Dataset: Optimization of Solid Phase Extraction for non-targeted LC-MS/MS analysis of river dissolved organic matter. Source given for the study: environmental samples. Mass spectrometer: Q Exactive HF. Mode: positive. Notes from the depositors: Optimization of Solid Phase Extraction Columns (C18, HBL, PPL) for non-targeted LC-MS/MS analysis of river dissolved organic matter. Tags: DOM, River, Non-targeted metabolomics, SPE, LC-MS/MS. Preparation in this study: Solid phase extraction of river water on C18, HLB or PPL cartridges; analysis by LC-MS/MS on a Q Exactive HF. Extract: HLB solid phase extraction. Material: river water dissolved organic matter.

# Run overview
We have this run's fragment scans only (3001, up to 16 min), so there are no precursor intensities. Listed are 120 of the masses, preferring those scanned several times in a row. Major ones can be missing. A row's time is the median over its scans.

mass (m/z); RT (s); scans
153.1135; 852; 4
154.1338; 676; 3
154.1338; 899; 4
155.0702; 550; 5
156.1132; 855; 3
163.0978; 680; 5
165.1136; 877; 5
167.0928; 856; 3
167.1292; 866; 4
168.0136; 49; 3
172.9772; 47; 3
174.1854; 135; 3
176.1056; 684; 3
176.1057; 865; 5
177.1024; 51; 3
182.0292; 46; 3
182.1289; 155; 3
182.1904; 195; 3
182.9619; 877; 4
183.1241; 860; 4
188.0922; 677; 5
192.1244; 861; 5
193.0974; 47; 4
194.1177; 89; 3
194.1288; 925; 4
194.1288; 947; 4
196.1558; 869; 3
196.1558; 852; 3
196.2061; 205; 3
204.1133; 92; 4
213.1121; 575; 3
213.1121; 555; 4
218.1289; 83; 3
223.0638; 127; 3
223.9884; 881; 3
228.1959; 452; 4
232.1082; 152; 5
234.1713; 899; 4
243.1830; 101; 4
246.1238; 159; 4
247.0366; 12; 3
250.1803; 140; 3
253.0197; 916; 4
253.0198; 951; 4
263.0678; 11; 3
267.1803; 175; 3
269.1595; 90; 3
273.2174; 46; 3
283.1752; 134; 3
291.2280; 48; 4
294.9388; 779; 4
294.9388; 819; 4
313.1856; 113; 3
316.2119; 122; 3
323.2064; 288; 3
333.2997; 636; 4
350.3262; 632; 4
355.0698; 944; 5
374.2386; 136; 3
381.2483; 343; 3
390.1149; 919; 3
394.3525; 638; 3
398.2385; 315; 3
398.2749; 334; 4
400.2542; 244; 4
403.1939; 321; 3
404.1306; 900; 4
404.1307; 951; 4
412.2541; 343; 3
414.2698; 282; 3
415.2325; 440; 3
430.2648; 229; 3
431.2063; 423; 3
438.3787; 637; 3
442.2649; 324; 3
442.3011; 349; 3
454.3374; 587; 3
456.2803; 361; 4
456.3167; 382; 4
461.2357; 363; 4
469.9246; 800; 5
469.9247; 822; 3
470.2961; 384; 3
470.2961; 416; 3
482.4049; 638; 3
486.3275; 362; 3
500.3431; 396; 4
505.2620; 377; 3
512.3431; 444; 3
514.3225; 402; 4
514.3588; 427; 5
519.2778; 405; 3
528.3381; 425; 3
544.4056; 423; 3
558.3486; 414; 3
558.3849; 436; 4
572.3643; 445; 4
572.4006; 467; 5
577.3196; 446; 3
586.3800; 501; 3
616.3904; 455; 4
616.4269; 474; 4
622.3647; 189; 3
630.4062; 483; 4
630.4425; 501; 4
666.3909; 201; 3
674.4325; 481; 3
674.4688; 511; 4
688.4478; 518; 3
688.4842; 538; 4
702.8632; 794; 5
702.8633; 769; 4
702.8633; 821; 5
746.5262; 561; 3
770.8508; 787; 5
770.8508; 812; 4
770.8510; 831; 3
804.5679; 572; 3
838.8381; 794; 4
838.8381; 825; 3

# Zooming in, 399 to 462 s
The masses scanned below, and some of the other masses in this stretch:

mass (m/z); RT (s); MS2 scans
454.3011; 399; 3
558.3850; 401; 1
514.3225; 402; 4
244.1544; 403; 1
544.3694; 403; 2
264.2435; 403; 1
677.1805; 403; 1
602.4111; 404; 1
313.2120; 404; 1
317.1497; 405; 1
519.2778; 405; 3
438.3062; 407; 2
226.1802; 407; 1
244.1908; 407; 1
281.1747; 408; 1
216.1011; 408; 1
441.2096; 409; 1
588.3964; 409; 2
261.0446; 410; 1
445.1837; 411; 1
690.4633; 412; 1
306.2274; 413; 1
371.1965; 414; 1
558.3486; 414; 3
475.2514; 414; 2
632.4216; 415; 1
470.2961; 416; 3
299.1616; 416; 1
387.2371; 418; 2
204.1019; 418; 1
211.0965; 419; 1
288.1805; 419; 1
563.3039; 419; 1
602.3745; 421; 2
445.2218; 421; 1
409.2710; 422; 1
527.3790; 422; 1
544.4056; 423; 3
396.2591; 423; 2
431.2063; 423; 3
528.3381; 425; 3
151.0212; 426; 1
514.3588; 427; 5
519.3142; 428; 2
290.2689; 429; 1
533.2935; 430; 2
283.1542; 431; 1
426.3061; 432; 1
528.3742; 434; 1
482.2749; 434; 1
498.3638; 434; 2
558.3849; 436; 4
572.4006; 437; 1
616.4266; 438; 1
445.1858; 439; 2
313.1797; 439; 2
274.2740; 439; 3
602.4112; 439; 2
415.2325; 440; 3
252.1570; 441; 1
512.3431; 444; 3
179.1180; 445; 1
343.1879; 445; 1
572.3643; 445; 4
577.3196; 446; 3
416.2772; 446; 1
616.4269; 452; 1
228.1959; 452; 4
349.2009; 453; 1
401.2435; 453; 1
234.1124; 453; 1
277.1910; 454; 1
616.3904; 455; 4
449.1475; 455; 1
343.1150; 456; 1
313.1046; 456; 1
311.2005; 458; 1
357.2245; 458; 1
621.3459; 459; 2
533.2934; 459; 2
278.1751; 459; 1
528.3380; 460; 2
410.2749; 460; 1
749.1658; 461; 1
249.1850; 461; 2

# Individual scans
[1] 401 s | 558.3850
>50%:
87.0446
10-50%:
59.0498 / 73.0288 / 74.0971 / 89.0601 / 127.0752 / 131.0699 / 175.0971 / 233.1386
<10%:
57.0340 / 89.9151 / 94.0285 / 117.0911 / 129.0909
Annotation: Composition C26H56NO11+; not identified further.
Annotated peaks: m/z 57.0340 C3H5O+ | m/z 59.0498 C3H7O+ | m/z 73.0288 C3H5O2+ | m/z 87.0446 C4H7O2+ | m/z 89.0601 C4H9O2+ | m/z 117.0911 C6H13O2+ | m/z 127.0752 C7H11O2+ | m/z 129.0909 C7H13O2+ | m/z 131.0699 C6H11O3+ | m/z 175.0971 C8H15O4+ | m/z 233.1386 C11H21O5+

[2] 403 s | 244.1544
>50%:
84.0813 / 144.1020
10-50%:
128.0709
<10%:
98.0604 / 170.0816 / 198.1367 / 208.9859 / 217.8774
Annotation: Composition C12H22NO4+; not identified further. Likely class: Piperidines.
Annotated peaks: m/z 84.0813 C5H10N+ | m/z 128.0709 C6H10NO2+ | m/z 144.1020 C7H14NO2+

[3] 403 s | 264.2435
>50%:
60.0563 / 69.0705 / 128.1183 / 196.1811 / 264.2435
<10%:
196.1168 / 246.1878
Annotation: C16H30N3+; most likely C16H29N3 as [M+H]+. No structure assigned.
Annotated peaks: m/z 69.0705 C5H9+ | m/z 128.1183 C6H14N3+ | m/z 196.1811 C11H22N3+ | m/z 264.2435 C16H30N3+ (precursor)
Chance of each structure for C16H29N3 [M+H]+: 1,2,3-tris(3-methylbut-2-enyl)guanidine, CC(C)=CCN=C(NCC=C(C)C)NCC=C(C)C, p=0.15 | CC(C)=CCNC(=N)N(CC=C(C)C)CC=C(C)C (in silico), p=0.04 | other, p=0.81

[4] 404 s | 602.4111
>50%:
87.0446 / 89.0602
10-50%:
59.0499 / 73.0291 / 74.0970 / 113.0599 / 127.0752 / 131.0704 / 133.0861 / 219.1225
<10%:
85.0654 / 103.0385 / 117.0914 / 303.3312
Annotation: Composition C28H60NO12+; not identified further. Likely class: Carboxylic acids and derivatives.
Annotated peaks: m/z 59.0499 C3H7O+ | m/z 73.0291 C3H5O2+ | m/z 85.0654 C5H9O+ | m/z 87.0446 C4H7O2+ | m/z 89.0602 C4H9O2+ | m/z 103.0385 C4H7O3+ | m/z 113.0599 C6H9O2+ | m/z 117.0914 C6H13O2+ | m/z 127.0752 C7H11O2+ | m/z 131.0704 C6H11O3+ | m/z 133.0861 C6H13O3+ | m/z 219.1225 C10H19O5+

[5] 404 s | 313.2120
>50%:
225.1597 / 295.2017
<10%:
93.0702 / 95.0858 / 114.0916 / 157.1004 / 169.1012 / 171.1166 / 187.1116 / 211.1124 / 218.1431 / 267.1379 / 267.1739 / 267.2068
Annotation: Composition C16H29N2O4+; not identified further.
Annotated peaks: m/z 225.1597 C12H21N2O2+ | m/z 267.2068 C15H27N2O2+ | m/z 295.2017 C16H27N2O3+

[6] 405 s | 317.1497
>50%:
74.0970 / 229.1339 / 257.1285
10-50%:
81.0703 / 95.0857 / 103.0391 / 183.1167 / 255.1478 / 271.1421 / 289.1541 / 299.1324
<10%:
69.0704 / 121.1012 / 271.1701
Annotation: Best ion formula, uncertain: C17H21N2O4+.
Annotated peaks: m/z 69.0704 C5H9+ | m/z 74.0970 C4H12N+ | m/z 81.0703 C6H9+ | m/z 95.0857 C7H11+ | m/z 103.0391 C4H7O3+ | m/z 121.1012 C9H13+ | m/z 183.1167 C14H15+ | m/z 229.1339 C14H17N2O+ | m/z 257.1285 C15H17N2O2+

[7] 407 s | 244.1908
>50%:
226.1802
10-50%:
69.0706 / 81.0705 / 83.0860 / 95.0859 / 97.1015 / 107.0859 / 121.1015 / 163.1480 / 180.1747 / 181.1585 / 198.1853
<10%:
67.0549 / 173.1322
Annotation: C13H26NO3+; most likely C13H25NO3 as [M+H]+. No structure assigned.
Annotated peaks: m/z 67.0549 C5H7+ | m/z 69.0706 C5H9+ | m/z 81.0705 C6H9+ | m/z 83.0860 C6H11+ | m/z 95.0859 C7H11+ | m/z 97.1015 C7H13+ | m/z 107.0859 C8H11+ | m/z 121.1015 C9H13+ | m/z 163.1480 C12H19+ | m/z 173.1322 C13H17+ | m/z 180.1747 C12H22N+ | m/z 181.1585 C12H21O+ | m/z 198.1853 C12H24NO+ | m/z 226.1802 C13H24NO2+
Chance of each structure for C13H25NO3 [M+H]+: 13-amino-13-oxotridecanoic acid, NC(=O)CCCCCCCCCCCC(=O)O (in silico), p=0.21 | other, p=0.79

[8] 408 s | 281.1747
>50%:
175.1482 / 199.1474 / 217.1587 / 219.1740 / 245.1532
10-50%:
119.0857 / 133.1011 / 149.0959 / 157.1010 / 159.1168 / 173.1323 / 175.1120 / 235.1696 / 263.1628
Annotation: C16H25O4+; most likely C16H24O4 as [M+H]+. No structure assigned.
Annotated peaks: m/z 119.0857 C9H11+ | m/z 133.1011 C10H13+ | m/z 149.0959 C10H13O+ | m/z 159.1168 C12H15+ | m/z 173.1323 C13H17+ | m/z 175.1120 C12H15O+ | m/z 175.1482 C13H19+ | m/z 217.1587 C15H21O+ | m/z 219.1740 C15H23O+ | m/z 235.1696 C15H23O2+ | m/z 245.1532 C16H21O2+

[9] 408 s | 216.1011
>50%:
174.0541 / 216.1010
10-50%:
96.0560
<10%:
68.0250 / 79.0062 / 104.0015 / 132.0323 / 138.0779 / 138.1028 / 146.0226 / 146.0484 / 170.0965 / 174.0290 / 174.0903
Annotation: Atrazine, C8H14ClN5, [M+H]+, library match (level 2). SMILES CCNc1nc(Cl)nc(NC(C)C)n1 Regioisomers cannot be ruled out by MS2. (Organoheterocyclic compounds / Triazines).
Annotated peaks: m/z 96.0560 C4H6N3+ | m/z 132.0323 C4H7ClN3+ | m/z 138.1028 C7H12N3+ | m/z 146.0484 C5H9ClN3+ | m/z 174.0541 C5H9ClN5+ | m/z 216.1010 C8H15ClN5+ (precursor)

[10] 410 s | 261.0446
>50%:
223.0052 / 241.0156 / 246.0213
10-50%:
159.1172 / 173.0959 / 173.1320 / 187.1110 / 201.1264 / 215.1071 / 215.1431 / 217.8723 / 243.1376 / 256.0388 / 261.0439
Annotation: Not annotated.

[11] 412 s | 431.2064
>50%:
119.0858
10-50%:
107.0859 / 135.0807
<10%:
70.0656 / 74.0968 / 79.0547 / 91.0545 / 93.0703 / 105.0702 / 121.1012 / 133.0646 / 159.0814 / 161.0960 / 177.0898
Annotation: Composition C24H31O7+; not identified further.
Annotated peaks: m/z 79.0547 C6H7+ | m/z 93.0703 C7H9+ | m/z 107.0859 C8H11+ | m/z 119.0858 C9H11+ | m/z 133.0646 C9H9O+ | m/z 135.0807 C9H11O+

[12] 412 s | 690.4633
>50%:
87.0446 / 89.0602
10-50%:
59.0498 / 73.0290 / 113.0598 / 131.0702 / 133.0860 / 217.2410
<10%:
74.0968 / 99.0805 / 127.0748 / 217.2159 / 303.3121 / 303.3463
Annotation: C32H68NO14+; most likely C32H64O14 as [M+NH4]+. No structure assigned.
Annotated peaks: m/z 59.0498 C3H7O+ | m/z 73.0290 C3H5O2+ | m/z 87.0446 C4H7O2+ | m/z 89.0602 C4H9O2+ | m/z 99.0805 C6H11O+ | m/z 113.0598 C6H9O2+ | m/z 127.0748 C7H11O2+ | m/z 131.0702 C6H11O3+ | m/z 133.0860 C6H13O3+ | m/z 217.2159 C13H29O2+

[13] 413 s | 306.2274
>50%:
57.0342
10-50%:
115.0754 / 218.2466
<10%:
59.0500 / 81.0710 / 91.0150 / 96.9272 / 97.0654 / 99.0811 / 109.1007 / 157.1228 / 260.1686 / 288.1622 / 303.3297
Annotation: C15H32NO5+; most likely C15H28O5 as [M+NH4]+. No structure assigned.
Annotated peaks: m/z 57.0342 C3H5O+ | m/z 59.0500 C3H7O+ | m/z 97.0654 C6H9O+ | m/z 99.0811 C6H11O+ | m/z 109.1007 C8H13+ | m/z 115.0754 C6H11O2+ | m/z 157.1228 C9H17O2+

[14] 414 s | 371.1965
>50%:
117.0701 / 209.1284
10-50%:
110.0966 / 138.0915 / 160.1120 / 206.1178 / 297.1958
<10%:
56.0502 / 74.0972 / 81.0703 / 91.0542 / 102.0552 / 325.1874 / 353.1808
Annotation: Composition C21H27N2O4+; not identified further. Likely class: Carboxylic acids and derivatives.
Annotated peaks: m/z 91.0542 C7H7+ | m/z 102.0552 C4H8NO2+ | m/z 110.0966 C7H12N+ | m/z 117.0701 C9H9+ | m/z 138.0915 C8H12NO+ | m/z 160.1120 C11H14N+ | m/z 206.1178 C12H16NO2+ | m/z 209.1284 C11H17N2O2+ | m/z 297.1958 C19H25N2O+

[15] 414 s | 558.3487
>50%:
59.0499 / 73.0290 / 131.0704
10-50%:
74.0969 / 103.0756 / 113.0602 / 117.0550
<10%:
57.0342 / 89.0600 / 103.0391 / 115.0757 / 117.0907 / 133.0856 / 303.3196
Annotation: C25H52NO12+; most likely C25H48O12 as [M+NH4]+. No structure assigned. Likely class: Carboxylic acids and derivatives.
Annotated peaks: m/z 59.0499 C3H7O+ | m/z 73.0290 C3H5O2+ | m/z 89.0600 C4H9O2+ | m/z 103.0391 C4H7O3+ | m/z 103.0756 C5H11O2+ | m/z 113.0602 C6H9O2+ | m/z 117.0550 C5H9O3+ | m/z 117.0907 C6H13O2+ | m/z 131.0704 C6H11O3+
Chance of each structure for C25H48O12 [M+NH4]+: CCOC(=O)CCOCCOCCOCCOCCOCCOCCOCCOCC(=O)OC(C)(C)C, p=0.06 | CCOC(=O)COCCOCCOCCOCCOCCOCCOCCOCCC(=O)OC(C)(C)C (in silico), p=0.05 | other, p=0.89

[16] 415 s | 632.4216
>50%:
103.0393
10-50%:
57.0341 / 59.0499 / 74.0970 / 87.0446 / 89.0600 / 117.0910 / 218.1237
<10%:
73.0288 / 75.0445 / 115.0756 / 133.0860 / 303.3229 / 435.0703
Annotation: C29H62NO13+; most likely C29H58O13 as [M+NH4]+. No structure assigned. Likely class: Carboxylic acids and derivatives.
Annotated peaks: m/z 57.0341 C3H5O+ | m/z 59.0499 C3H7O+ | m/z 73.0288 C3H5O2+ | m/z 75.0445 C3H7O2+ | m/z 87.0446 C4H7O2+ | m/z 89.0600 C4H9O2+ | m/z 103.0393 C4H7O3+ | m/z 115.0756 C6H11O2+ | m/z 117.0910 C6H13O2+ | m/z 133.0860 C6H13O3+

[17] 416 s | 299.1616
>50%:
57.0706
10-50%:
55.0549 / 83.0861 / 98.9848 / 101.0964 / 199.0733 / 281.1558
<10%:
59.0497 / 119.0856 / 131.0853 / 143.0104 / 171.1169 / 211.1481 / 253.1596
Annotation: Likely Bis(2-butoxyethyl) hydrogen phosphate, CCCCOCCOP(=O)(O)OCCOCCCC or a close isomer (C12H27O6P, [M+H]+). Likely class: Organic phosphoric acids and derivatives.
Annotated peaks: m/z 55.0549 C4H7+ | m/z 57.0706 C4H9+ | m/z 59.0497 C3H7O+ | m/z 83.0861 C6H11+ | m/z 98.9848 H4O4P+ | m/z 101.0964 C6H13O+ | m/z 119.0856 C9H11+ | m/z 131.0853 C10H11+ | m/z 143.0104 C2H8O5P+ | m/z 199.0733 C6H16O5P+
Chance of each structure for C12H27O6P [M+H]+: Bis(2-butoxyethyl) hydrogen phosphate, CCCCOCCOP(=O)(O)OCCOCCCC, p=0.30 | bis[2-(2-methylpropoxy)ethyl] hydrogen phosphate, CC(C)COCCOP(=O)(O)OCCOCC(C)C, p=0.04 | other, p=0.66

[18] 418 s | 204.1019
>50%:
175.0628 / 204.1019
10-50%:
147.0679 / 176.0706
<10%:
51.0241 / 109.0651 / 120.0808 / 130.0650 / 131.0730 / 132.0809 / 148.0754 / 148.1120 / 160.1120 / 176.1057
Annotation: C12H14NO2+; most likely C12H13NO2 as [M+H]+. No structure assigned. Likely class: Coumarins and derivatives.
Annotated peaks: m/z 147.0679 C9H9NO+• | m/z 148.1120 C10H14N+ | m/z 175.0628 C10H9NO2+• | m/z 176.0706 C10H10NO2+ | m/z 204.1019 C12H14NO2+ (precursor)

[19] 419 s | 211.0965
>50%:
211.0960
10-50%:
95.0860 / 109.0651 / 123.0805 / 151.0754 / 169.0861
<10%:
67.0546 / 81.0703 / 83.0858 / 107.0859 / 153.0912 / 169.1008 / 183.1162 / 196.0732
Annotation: C11H15O4+; most likely C11H14O4 as [M+H]+. No structure assigned.
Annotated peaks: m/z 67.0546 C5H7+ | m/z 81.0703 C6H9+ | m/z 83.0858 C6H11+ | m/z 95.0860 C7H11+ | m/z 107.0859 C8H11+ | m/z 109.0651 C7H9O+ | m/z 123.0805 C8H11O+ | m/z 151.0754 C9H11O2+ | m/z 153.0912 C9H13O2+ | m/z 169.0861 C9H13O3+ | m/z 211.0960 C11H15O4+ (precursor)

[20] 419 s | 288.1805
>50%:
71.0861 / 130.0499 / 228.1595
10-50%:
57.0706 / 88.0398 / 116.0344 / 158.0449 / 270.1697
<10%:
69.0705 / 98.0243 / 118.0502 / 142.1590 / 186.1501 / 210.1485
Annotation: C14H26NO5+; most likely C14H25NO5 as [M+H]+. No structure assigned. Likely class: Carboxylic acids and derivatives.
Annotated peaks: m/z 57.0706 C4H9+ | m/z 69.0705 C5H9+ | m/z 71.0861 C5H11+ | m/z 88.0398 C3H6NO2+ | m/z 98.0243 C4H4NO2+ | m/z 116.0344 C4H6NO3+ | m/z 118.0502 C4H8NO3+ | m/z 130.0499 C5H8NO3+ | m/z 142.1590 C9H20N+ | m/z 158.0449 C6H8NO4+ | m/z 186.1501 C10H20NO2+ | m/z 210.1485 C12H20NO2+ | m/z 228.1595 C12H22NO3+ | m/z 270.1697 C14H24NO4+

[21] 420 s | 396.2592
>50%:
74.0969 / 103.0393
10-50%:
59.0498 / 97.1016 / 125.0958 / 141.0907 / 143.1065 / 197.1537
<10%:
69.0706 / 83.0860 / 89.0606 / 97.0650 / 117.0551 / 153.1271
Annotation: Best ion formula, uncertain: C18H38NO8+.
Annotated peaks: m/z 59.0498 C3H7O+ | m/z 69.0706 C5H9+ | m/z 74.0969 C4H12N+ | m/z 83.0860 C6H11+ | m/z 89.0606 C4H9O2+ | m/z 97.0650 C6H9O+ | m/z 97.1016 C7H13+ | m/z 103.0393 C4H7O3+ | m/z 117.0551 C5H9O3+ | m/z 125.0958 C8H13O+ | m/z 141.0907 C8H13O2+ | m/z 143.1065 C8H15O2+ | m/z 153.1271 C10H17O+ | m/z 197.1537 C12H21O2+
Chance of each structure: CC(C)(C)OC(=O)COCCOCCOCCOCC(=O)OC(C)(C)C as [M+NH4]+, p=0.12 | CC(C)(C)OC(=O)COCCOCCOCCOCCOCCOCCN as [M+H]+, p=0.04 | other, p=0.84

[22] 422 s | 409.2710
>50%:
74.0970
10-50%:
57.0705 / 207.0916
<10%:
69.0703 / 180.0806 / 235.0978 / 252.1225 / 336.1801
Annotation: Low-mass fragments fit 74.0970 C4H12N+.

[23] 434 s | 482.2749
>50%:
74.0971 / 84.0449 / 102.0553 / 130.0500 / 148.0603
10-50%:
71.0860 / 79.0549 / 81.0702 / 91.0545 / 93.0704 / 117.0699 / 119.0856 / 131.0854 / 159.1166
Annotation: C25H40NO8+; most likely C25H39NO8 as [M+H]+. No structure assigned.
Annotated peaks: m/z 71.0860 C5H11+ | m/z 74.0971 C4H12N+ | m/z 79.0549 C6H7+ | m/z 81.0702 C6H9+ | m/z 84.0449 C4H6NO+ | m/z 91.0545 C7H7+ | m/z 93.0704 C7H9+ | m/z 102.0553 C4H8NO2+ | m/z 117.0699 C9H9+ | m/z 119.0856 C9H11+ | m/z 130.0500 C5H8NO3+ | m/z 131.0854 C10H11+ | m/z 148.0603 C5H10NO4+ | m/z 159.1166 C12H15+

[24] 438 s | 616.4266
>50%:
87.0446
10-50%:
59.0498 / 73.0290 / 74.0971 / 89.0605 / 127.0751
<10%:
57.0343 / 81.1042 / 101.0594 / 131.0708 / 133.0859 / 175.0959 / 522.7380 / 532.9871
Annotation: C29H62NO12+; most likely C29H58O12 as [M+NH4]+. No structure assigned.
Annotated peaks: m/z 57.0343 C3H5O+ | m/z 59.0498 C3H7O+ | m/z 73.0290 C3H5O2+ | m/z 87.0446 C4H7O2+ | m/z 89.0605 C4H9O2+ | m/z 101.0594 C5H9O2+ | m/z 127.0751 C7H11O2+ | m/z 131.0708 C6H11O3+ | m/z 133.0859 C6H13O3+ | m/z 175.0959 C8H15O4+

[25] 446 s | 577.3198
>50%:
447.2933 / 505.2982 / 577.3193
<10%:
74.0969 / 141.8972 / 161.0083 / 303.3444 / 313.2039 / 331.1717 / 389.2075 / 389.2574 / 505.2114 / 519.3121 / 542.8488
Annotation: C26H50NaO12+; most likely C26H50O12 as [M+Na]+. No structure assigned.
Annotated peaks: m/z 447.2933 C21H44NaO8+ | m/z 505.2982 C23H46NaO10+ | m/z 577.3193 C26H50NaO12+ (precursor)
Chance of each structure for C26H50O12 [M+Na]+: CCCCCCC(=O)OCCOCCOCCOCCOCCOCCOCCOCCOCCC(=O)O, p=0.10 | CCCCCCCC(=O)OCCOCCOCCOCCOCCOCCOCCOCCOCC(=O)O, p=0.03 | other, p=0.87

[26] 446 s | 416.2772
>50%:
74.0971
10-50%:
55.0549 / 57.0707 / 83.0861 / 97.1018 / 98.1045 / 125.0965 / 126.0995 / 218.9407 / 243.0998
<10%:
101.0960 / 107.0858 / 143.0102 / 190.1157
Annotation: Composition C18H43NO7P+; not identified further. Likely class: Organic phosphoric acids and derivatives. A better scan would help confirm this.
Annotated peaks: m/z 55.0549 C4H7+ | m/z 57.0707 C4H9+ | m/z 83.0861 C6H11+ | m/z 97.1018 C7H13+ | m/z 101.0960 C6H13O+ | m/z 107.0858 C8H11+ | m/z 125.0965 C8H13O+ | m/z 143.0102 C2H8O5P+ | m/z 243.0998 C8H20O6P+

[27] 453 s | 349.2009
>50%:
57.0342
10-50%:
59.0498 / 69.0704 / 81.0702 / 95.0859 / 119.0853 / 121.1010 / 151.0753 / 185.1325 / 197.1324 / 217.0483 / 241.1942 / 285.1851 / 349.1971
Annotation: C20H29O5+; most likely C20H28O5 as [M+H]+. No structure assigned.
Annotated peaks: m/z 57.0342 C3H5O+ | m/z 59.0498 C3H7O+ | m/z 69.0704 C5H9+ | m/z 81.0702 C6H9+ | m/z 95.0859 C7H11+ | m/z 119.0853 C9H11+ | m/z 121.1010 C9H13+ | m/z 151.0753 C9H11O2+ | m/z 185.1325 C14H17+ | m/z 197.1324 C15H17+ | m/z 285.1851 C19H25O2+

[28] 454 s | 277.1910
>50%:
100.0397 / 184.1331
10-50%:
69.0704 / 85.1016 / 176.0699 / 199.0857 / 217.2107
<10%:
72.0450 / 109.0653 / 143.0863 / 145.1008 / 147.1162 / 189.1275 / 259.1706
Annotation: C16H25N2O2+; most likely C16H24N2O2 as [M+H]+. No structure assigned. Likely class: Benzene and substituted derivatives.
Annotated peaks: m/z 69.0704 C5H9+ | m/z 72.0450 C3H6NO+ | m/z 85.1016 C6H13+ | m/z 100.0397 C4H6NO2+ | m/z 109.0653 C7H9O+ | m/z 143.0863 C11H11+ | m/z 145.1008 C11H13+ | m/z 147.1162 C11H15+ | m/z 176.0699 C10H10NO2+ | m/z 184.1331 C10H18NO2+ | m/z 189.1275 C13H17O+
Chance of each structure for C16H24N2O2 [M+H]+: N-hexyl-N'-phenylbutanediamide, CCCCCCNC(=O)CCC(=O)Nc1ccccc1, p=0.31 | other, p=0.69

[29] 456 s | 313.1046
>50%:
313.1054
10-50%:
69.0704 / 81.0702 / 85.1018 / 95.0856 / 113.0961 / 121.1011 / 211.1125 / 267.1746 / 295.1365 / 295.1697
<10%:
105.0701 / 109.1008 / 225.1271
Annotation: C16H18NaO5+; most likely C16H18O5 as [M+Na]+. No structure assigned. This ion alone may not settle the call.
Annotated peaks: m/z 69.0704 C5H9+ | m/z 81.0702 C6H9+ | m/z 85.1018 C6H13+ | m/z 95.0856 C7H11+ | m/z 105.0701 C8H9+ | m/z 109.1008 C8H13+ | m/z 113.0961 C7H13O+ | m/z 121.1011 C9H13+ | m/z 211.1125 C15H15O+ | m/z 313.1054 C16H18NaO5+ (precursor)

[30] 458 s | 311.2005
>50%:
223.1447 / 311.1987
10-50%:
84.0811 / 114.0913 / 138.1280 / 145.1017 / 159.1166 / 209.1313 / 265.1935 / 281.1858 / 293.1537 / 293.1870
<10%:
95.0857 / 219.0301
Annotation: Low-mass fragments fit 145.1017 C11H13+, 138.1280 C9H16N+, 95.0857 C7H11+, 84.0811 C5H10N+.

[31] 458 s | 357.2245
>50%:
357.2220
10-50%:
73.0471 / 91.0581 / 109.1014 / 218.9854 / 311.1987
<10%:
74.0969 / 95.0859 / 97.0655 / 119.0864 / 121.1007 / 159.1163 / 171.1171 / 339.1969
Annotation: Low-mass fragments fit 171.1171 C13H15+, 109.1014 C8H13+, 95.0859 C7H11+, 74.0969 C4H12N+.

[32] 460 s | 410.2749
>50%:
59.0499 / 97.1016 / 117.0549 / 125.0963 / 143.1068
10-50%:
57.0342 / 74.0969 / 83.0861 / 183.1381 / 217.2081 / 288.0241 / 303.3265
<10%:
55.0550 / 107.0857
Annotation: Best ion formula, uncertain: C19H40NO8+.
Annotated peaks: m/z 55.0550 C4H7+ | m/z 57.0342 C3H5O+ | m/z 59.0499 C3H7O+ | m/z 83.0861 C6H11+ | m/z 97.1016 C7H13+ | m/z 107.0857 C8H11+ | m/z 117.0549 C5H9O3+ | m/z 125.0963 C8H13O+ | m/z 143.1068 C8H15O2+ | m/z 183.1381 C11H19O2+

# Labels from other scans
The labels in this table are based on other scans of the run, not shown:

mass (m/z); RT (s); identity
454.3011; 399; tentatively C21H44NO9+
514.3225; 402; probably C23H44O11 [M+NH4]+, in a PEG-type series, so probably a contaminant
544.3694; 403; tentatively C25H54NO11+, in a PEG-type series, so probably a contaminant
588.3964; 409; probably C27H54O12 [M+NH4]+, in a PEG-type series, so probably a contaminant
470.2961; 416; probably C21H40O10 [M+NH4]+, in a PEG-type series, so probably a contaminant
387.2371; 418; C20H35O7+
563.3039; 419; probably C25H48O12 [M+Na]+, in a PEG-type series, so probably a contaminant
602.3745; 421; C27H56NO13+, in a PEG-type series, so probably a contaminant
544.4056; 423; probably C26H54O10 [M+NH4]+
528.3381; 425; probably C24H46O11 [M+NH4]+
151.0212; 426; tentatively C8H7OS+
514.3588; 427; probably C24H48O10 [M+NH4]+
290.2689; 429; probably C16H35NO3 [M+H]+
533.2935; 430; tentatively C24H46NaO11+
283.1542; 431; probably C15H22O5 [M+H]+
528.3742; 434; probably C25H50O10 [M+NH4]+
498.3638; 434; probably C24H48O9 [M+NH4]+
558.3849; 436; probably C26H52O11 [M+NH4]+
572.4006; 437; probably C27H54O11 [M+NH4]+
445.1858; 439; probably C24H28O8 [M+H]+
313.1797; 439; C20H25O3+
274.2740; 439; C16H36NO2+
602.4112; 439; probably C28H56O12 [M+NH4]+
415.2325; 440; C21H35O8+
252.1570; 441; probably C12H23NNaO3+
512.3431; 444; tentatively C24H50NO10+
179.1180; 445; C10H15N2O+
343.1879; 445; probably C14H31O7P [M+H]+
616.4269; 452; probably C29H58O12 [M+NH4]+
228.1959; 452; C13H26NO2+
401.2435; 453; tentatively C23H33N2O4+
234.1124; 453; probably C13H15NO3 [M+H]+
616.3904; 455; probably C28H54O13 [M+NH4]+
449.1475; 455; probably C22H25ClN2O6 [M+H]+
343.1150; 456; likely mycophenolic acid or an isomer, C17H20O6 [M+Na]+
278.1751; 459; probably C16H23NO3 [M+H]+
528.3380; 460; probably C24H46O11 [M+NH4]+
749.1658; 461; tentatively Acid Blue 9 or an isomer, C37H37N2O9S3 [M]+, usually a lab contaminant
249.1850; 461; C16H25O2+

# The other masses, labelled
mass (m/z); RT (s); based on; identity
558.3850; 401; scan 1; C26H56NO11+
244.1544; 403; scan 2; C12H22NO4+
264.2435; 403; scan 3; probably C16H29N3 [M+H]+
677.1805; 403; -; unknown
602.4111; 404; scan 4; C28H60NO12+
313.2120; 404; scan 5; C16H29N2O4+
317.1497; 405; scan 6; tentatively C17H21N2O4+
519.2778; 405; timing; probably [M+Na]+ of the molecule that gives 514.3225 (C23H44O11), in a PEG-type series, so probably a contaminant
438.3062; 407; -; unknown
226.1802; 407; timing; probably [M+H-H2O]+ of the molecule that gives 244.1908 (C13H25NO3)
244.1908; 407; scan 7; probably C13H25NO3 [M+H]+
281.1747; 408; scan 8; probably C16H24O4 [M+H]+
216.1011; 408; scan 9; putatively Atrazine, C8H14ClN5 [M+H]+
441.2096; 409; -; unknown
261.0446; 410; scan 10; unknown
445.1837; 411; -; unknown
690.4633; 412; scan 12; probably C32H64O14 [M+NH4]+
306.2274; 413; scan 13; probably C15H28O5 [M+NH4]+
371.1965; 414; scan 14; C21H27N2O4+
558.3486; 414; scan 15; probably C25H48O12 [M+NH4]+, in a PEG-type series, so probably a contaminant
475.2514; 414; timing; probably [M+Na]+ of the molecule that gives 470.2961 (C21H40O10), in a PEG-type series, so probably a contaminant
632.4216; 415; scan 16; probably C29H58O13 [M+NH4]+, in a PEG-type series, so probably a contaminant
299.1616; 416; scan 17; likely Bis(2-butoxyethyl) hydrogen phosphate or an isomer, C12H27O6P [M+H]+, usually a lab contaminant
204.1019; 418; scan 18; probably C12H13NO2 [M+H]+
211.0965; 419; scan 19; probably C11H14O4 [M+H]+
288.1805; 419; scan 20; probably C14H25NO5 [M+H]+
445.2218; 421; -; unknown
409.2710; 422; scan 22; unknown
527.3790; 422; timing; probably [M+H]+ of the molecule that gives 544.4056 (C26H54O10)
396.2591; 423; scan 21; tentatively C18H38NO8+
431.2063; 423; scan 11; C24H31O7+
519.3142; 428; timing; probably [M+Na]+ of the molecule that gives 514.3588 (C24H48O10)
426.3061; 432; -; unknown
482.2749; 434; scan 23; probably C25H39NO8 [M+H]+
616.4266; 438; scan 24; probably C29H58O12 [M+NH4]+
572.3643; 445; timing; probably [M+NH4]+ of the molecule that gives 577.3196 (C26H50O12)
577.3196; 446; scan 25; probably C26H50O12 [M+Na]+
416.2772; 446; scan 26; probably C18H43NO7P+
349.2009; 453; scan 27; probably C20H28O5 [M+H]+
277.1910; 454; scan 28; probably C16H24N2O2 [M+H]+
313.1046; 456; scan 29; probably C16H18O5 [M+Na]+
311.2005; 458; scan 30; unknown
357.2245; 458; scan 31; unknown
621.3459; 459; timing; probably [M+Na]+ of the molecule that gives 616.3904 (C28H54O13)
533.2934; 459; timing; probably [M+Na]+ of the molecule that gives 528.3380 (C24H46O11)
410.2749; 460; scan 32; tentatively C19H40NO8+

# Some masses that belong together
- At 402 s, 2 masses probably come from one molecule, C23H44O11, in a PEG-type series, so probably a contaminant: 514.3225 [M+NH4]+ and 519.2778 [M+Na]+.
- At 407 s, 2 masses probably come from one molecule, C13H25NO3: 244.1908 [M+H]+ and 226.1802 [M+H-H2O]+.
- At 416 s, 2 masses probably come from one molecule, C21H40O10, in a PEG-type series, so probably a contaminant: 470.2961 [M+NH4]+ and 475.2514 [M+Na]+.
- At 423 s, 2 masses probably come from one molecule, C26H54O10: 544.4056 [M+NH4]+ and 527.3790 [M+H]+.
- At 427 s, 2 masses probably come from one molecule, C24H48O10: 514.3588 [M+NH4]+ and 519.3142 [M+Na]+.
- At 446 s, 2 masses probably come from one molecule, C26H50O12: 577.3196 [M+Na]+ and 572.3643 [M+NH4]+.
- At 455 s, 2 masses probably come from one molecule, C28H54O13: 616.3904 [M+NH4]+ and 621.3459 [M+Na]+.
- At 460 s, 2 masses probably come from one molecule, C24H46O11: 528.3380 [M+NH4]+ and 533.2934 [M+Na]+.